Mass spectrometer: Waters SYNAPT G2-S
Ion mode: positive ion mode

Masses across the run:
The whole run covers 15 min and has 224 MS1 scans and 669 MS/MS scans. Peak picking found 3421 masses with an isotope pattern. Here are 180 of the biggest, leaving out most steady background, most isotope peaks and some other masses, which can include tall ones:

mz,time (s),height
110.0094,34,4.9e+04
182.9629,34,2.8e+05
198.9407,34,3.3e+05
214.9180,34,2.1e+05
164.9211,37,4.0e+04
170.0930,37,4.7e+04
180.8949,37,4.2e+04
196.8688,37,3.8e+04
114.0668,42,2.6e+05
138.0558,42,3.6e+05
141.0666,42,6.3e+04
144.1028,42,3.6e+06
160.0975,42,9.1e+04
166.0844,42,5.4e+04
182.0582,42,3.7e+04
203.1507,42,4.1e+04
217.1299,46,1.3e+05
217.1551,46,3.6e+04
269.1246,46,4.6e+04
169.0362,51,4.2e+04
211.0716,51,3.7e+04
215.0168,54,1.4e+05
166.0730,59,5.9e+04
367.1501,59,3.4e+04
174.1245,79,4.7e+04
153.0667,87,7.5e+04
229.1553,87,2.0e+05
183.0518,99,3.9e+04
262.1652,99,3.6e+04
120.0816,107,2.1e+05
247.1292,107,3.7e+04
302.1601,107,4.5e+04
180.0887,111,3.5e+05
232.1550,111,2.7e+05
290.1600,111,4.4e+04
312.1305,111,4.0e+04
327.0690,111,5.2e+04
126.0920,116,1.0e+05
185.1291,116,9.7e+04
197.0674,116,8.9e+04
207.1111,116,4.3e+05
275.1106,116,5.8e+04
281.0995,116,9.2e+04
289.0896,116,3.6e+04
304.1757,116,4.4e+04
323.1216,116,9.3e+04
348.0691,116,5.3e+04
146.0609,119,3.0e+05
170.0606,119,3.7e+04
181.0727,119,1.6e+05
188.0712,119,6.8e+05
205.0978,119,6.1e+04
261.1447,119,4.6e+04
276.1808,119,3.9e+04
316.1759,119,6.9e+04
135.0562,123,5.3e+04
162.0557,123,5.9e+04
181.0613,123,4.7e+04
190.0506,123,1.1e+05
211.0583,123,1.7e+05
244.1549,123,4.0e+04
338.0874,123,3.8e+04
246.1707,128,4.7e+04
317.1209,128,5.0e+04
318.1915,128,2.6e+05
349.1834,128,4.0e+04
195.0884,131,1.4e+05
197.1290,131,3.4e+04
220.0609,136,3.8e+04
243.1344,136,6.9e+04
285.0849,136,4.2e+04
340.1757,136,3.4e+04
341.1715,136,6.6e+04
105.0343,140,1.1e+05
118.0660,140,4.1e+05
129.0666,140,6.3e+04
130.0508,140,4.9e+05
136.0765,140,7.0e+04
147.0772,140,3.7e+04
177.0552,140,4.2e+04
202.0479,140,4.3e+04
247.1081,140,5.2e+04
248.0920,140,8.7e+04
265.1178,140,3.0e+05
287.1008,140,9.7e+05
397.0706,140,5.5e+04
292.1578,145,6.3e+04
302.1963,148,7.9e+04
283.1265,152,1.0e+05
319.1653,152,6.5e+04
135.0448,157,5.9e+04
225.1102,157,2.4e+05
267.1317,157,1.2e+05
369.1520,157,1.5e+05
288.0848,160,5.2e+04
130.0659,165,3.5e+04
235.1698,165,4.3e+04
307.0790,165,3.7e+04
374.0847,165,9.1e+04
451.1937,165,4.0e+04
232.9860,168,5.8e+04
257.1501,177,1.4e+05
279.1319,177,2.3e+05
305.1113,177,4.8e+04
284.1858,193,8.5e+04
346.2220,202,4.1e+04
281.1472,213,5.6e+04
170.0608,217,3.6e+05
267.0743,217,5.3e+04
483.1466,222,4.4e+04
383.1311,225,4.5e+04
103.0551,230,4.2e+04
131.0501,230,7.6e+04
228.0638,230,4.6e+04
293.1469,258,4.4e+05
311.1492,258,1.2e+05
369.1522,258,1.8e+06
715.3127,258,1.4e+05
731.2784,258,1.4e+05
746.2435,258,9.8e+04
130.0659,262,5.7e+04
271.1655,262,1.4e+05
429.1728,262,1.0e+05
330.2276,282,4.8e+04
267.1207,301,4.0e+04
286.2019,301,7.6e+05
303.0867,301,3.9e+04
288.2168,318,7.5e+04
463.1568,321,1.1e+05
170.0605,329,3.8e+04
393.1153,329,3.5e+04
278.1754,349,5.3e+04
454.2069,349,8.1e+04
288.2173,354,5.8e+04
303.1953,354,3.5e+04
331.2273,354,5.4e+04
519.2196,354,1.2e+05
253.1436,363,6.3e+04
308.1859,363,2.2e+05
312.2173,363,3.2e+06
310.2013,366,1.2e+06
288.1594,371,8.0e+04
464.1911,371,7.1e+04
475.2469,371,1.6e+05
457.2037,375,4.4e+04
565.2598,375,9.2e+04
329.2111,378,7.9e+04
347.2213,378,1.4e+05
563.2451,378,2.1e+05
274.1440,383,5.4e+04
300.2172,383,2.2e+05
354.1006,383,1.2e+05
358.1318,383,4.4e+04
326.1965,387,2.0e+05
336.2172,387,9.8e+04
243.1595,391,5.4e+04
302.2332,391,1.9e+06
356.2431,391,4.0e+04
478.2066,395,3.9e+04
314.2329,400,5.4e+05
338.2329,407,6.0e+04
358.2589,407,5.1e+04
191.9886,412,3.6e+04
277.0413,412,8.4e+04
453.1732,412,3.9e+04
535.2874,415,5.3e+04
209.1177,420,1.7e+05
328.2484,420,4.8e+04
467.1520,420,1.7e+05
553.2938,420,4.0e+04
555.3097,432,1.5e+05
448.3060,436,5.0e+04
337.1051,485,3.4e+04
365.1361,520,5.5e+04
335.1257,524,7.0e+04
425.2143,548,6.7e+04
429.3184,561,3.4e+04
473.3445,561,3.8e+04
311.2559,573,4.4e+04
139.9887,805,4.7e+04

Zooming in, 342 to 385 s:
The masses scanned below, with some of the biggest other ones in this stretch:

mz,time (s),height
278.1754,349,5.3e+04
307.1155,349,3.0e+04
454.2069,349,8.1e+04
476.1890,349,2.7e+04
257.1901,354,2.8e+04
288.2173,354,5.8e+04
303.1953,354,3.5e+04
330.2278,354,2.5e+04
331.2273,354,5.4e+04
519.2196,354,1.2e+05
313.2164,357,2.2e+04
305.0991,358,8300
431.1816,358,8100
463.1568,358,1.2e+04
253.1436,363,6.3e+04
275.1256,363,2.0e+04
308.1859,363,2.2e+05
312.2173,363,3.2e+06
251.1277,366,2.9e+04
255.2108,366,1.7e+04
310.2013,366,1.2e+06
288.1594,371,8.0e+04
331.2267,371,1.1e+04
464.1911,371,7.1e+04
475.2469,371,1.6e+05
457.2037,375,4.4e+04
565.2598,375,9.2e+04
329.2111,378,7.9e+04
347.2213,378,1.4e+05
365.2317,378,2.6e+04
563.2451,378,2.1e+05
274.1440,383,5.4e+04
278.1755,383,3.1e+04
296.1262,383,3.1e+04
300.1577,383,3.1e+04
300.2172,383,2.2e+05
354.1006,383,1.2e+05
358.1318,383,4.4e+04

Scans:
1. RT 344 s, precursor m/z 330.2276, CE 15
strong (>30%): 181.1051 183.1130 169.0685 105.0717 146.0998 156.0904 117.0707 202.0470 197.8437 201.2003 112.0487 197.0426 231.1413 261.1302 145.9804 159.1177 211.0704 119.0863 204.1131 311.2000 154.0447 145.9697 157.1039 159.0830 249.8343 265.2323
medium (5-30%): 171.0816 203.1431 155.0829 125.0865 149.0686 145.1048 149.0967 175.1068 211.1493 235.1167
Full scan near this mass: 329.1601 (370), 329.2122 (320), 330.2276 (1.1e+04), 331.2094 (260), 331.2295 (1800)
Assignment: Best ion formula, uncertain: C17H32NO5+. A better scan would help confirm this. Some main peaks are unassigned, so the spectrum may be mixed.

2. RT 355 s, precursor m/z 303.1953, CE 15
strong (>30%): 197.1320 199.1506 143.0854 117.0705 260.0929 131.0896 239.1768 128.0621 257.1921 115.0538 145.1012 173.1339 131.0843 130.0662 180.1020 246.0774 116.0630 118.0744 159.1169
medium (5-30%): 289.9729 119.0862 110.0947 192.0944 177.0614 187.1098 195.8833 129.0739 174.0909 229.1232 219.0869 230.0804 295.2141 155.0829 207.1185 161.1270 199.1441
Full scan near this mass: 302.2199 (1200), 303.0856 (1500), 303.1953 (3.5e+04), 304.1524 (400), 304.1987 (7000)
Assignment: The ion is C19H27O3+. Some main peaks are unassigned, so the spectrum may be mixed.

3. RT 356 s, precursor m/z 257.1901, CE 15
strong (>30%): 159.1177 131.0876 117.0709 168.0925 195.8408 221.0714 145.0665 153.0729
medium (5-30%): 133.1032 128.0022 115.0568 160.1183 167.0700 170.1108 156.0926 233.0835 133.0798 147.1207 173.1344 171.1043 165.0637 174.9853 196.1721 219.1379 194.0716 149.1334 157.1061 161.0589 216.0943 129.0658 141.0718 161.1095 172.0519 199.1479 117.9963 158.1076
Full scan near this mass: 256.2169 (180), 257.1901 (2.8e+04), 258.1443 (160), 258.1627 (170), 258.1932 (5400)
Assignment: Appears at about the same time as scan 2, which has this ion among its fragments, so it may be a piece formed before the scan. From this scan alone: The ion is C18H25O+. Some main peaks are unassigned, so the spectrum may be mixed.

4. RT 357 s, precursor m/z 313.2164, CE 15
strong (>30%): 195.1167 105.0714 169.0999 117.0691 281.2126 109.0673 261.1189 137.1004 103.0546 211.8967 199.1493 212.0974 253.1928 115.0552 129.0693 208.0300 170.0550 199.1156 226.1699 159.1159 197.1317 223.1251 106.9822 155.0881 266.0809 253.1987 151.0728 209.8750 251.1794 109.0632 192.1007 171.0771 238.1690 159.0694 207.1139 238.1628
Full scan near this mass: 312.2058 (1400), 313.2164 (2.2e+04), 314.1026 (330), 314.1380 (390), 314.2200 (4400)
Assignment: Best ion formula, uncertain: C21H29O2+. Some main peaks are unassigned, so the spectrum may be mixed.

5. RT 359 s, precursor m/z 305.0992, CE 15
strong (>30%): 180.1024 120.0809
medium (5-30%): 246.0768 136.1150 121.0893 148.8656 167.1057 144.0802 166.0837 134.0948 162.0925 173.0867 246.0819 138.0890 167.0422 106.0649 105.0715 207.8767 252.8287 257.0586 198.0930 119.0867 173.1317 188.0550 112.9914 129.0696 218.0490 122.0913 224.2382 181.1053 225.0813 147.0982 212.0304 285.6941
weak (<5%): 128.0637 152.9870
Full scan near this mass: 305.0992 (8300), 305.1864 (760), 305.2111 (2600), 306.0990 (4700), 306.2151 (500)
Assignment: Fragments with one fitting formula: 120.0809 C8H10N+, 119.0867 C9H11+. Formula: undetermined. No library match.

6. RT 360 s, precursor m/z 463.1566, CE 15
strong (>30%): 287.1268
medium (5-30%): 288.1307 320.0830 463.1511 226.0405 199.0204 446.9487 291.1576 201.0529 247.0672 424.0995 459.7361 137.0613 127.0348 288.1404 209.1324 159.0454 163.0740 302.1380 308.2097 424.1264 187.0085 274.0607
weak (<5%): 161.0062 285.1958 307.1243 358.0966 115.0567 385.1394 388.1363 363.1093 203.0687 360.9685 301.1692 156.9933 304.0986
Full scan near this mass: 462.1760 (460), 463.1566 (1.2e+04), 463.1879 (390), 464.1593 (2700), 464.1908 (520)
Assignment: Best ion formula, uncertain: C21H28NaO10+.
Peak formulas, by exact mass:
159.0454 C10H7O2+
161.0062 C3H6NaO6+
163.0740 C8H12NaO2+
199.0204 C6H8NaO6+
201.0529 C10H10NaO3+
209.1324 C16H17+
247.0672 C6H15O10+
287.1268 C15H20NaO4+
363.1093 C18H19O8+

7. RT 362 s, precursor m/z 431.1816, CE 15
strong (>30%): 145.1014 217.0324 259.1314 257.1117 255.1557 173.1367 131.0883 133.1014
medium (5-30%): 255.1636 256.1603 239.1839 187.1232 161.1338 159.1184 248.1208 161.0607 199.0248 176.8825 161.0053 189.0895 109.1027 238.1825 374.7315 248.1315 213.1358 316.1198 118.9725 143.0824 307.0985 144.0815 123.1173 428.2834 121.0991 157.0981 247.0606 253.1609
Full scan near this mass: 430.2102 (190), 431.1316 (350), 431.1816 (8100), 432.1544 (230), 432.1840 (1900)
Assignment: Best ion formula, uncertain: C22H27N2O7+. A better scan would help confirm this.
Peak formulas, by exact mass:
109.1027 C8H13+
123.1173 C9H15+
133.1014 C10H13+
143.0824 C6H11N2O2+
144.0815 C10H10N+
145.1014 C11H13+
157.0981 C7H13N2O2+
159.1184 C12H15+
161.0607 C10H9O2+
161.1338 C12H17+
187.1232 C12H15N2+
189.0895 C12H13O2+
199.0248 C8H7O6+
247.0606 C13H11O5+
253.1609 C18H21O+
257.1117 C11H17N2O5+
307.0985 C19H15O4+
316.1198 C17H18NO5+

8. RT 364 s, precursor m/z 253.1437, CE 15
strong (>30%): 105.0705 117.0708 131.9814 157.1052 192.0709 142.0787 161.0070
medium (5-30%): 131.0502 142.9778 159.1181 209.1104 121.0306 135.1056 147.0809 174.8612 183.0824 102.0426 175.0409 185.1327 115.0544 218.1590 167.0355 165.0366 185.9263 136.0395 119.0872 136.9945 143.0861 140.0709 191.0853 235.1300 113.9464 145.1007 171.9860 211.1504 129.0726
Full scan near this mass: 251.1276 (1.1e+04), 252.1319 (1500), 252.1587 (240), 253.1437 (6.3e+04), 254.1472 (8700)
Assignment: Best ion formula, uncertain: C14H21O4+. Some main peaks are unassigned, so the spectrum may be mixed.

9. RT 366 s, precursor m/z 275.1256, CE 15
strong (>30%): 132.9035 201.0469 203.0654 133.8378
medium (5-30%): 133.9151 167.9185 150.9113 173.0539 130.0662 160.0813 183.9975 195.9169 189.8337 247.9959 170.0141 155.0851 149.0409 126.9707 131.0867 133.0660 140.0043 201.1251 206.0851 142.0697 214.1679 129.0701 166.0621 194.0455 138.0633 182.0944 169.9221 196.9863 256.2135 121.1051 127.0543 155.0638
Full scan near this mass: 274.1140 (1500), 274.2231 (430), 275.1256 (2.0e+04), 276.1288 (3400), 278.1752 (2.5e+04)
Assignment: Best ion formula, uncertain: C14H20NaO4+. Another ion of the same compound would help confirm this. Some main peaks are unassigned, so the spectrum may be mixed.

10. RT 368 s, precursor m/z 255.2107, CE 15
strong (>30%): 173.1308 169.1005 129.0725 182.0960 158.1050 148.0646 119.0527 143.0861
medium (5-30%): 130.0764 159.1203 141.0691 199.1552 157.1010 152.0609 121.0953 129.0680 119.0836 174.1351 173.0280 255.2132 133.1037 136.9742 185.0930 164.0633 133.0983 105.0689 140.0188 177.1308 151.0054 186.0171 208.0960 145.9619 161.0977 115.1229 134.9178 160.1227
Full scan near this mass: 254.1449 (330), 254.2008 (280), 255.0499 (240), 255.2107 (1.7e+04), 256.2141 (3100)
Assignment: Best ion formula, uncertain: C19H27+. The call may need more than this one scan. Some main peaks are unassigned, so the spectrum may be mixed.

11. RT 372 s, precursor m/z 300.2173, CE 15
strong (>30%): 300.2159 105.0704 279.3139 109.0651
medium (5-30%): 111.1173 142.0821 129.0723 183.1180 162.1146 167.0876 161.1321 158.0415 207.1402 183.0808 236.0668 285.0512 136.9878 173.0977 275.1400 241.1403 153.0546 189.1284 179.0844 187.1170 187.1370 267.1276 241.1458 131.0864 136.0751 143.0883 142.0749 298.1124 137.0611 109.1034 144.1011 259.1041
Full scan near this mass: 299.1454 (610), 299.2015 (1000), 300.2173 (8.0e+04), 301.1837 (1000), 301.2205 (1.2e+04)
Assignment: Best ion formula, uncertain: C16H30NO4+. A better scan would help confirm this. Some main peaks are unassigned, so the spectrum may be mixed.

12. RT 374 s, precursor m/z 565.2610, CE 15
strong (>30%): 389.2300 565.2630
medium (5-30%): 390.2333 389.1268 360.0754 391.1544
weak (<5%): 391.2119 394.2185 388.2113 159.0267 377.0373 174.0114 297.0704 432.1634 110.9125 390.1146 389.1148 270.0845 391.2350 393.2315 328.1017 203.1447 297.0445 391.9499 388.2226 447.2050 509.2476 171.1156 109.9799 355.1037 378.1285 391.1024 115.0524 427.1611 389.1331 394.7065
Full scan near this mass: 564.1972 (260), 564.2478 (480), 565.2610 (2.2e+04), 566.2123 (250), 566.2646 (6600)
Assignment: Best ion formula, uncertain: C27H42NaO11+.
Peak formulas, by exact mass:
159.0267 C4H8NaO5+
389.2300 C21H34NaO5+
391.1544 C15H28NaO10+
565.2630 C27H42NaO11+ (precursor)

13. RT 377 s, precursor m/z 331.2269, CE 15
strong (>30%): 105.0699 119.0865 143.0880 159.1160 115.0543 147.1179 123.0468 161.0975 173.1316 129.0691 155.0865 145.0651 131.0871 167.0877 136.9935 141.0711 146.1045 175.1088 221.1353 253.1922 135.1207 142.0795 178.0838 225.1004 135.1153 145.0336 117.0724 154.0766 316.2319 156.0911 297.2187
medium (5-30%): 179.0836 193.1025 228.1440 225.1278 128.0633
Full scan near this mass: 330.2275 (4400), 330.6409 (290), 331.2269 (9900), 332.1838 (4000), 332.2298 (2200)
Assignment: Best ion formula, uncertain: C21H31O3+. Some main peaks are unassigned, so the spectrum may be mixed.

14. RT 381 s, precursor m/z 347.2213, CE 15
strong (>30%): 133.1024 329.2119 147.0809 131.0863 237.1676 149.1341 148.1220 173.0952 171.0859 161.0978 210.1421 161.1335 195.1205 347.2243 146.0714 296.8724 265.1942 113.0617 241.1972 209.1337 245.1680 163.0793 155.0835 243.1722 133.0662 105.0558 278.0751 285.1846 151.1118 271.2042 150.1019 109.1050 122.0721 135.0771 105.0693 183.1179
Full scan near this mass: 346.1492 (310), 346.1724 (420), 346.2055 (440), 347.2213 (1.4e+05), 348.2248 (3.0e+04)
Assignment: The ion is C21H31O4+.

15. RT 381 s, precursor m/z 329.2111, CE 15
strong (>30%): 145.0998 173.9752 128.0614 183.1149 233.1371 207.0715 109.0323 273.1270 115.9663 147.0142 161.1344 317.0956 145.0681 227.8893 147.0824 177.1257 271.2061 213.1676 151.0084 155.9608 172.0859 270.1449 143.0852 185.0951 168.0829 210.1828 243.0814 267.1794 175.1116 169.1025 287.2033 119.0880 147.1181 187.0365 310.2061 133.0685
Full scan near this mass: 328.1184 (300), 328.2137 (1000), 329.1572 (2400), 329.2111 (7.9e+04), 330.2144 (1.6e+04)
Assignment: Comes out with scan 14, whose fragments include this mass, so it may be a piece formed before the scan. Going by this scan only: Best ion formula, uncertain: C21H29O3+. Some main peaks are unassigned, so the spectrum may be mixed.

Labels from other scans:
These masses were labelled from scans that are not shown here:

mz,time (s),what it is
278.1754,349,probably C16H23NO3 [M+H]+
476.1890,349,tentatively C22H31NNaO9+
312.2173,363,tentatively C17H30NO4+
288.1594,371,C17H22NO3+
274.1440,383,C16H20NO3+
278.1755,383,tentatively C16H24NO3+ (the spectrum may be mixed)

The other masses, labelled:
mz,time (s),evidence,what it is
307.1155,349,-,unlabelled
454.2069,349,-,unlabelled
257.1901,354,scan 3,probably C18H25O+ (the spectrum may be mixed)
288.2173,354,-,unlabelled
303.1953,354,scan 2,probably C19H27O3+ (the spectrum may be mixed)
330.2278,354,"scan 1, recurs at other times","tentatively C17H32NO5+ (the spectrum may be mixed) (perhaps background, or a peak's tail)"
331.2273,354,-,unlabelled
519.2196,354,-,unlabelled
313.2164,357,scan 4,tentatively C21H29O2+ (the spectrum may be mixed)
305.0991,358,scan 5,unlabelled
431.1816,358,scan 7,tentatively C22H27N2O7+
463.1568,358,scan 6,tentatively C21H28NaO10+
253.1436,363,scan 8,tentatively C14H21O4+ (the spectrum may be mixed)
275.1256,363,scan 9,tentatively C14H20NaO4+ (the spectrum may be mixed)
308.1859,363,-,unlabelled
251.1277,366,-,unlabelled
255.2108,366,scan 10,tentatively C19H27+ (the spectrum may be mixed)
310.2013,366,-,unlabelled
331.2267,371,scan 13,tentatively C21H31O3+ (the spectrum may be mixed)
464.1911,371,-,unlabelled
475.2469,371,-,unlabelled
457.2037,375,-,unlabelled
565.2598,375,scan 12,tentatively C27H42NaO11+
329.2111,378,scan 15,tentatively C21H29O3+ (the spectrum may be mixed)
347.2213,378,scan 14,probably C21H31O4+
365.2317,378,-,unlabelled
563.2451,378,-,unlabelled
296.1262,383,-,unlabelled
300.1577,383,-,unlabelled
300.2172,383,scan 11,tentatively C16H30NO4+ (the spectrum may be mixed)
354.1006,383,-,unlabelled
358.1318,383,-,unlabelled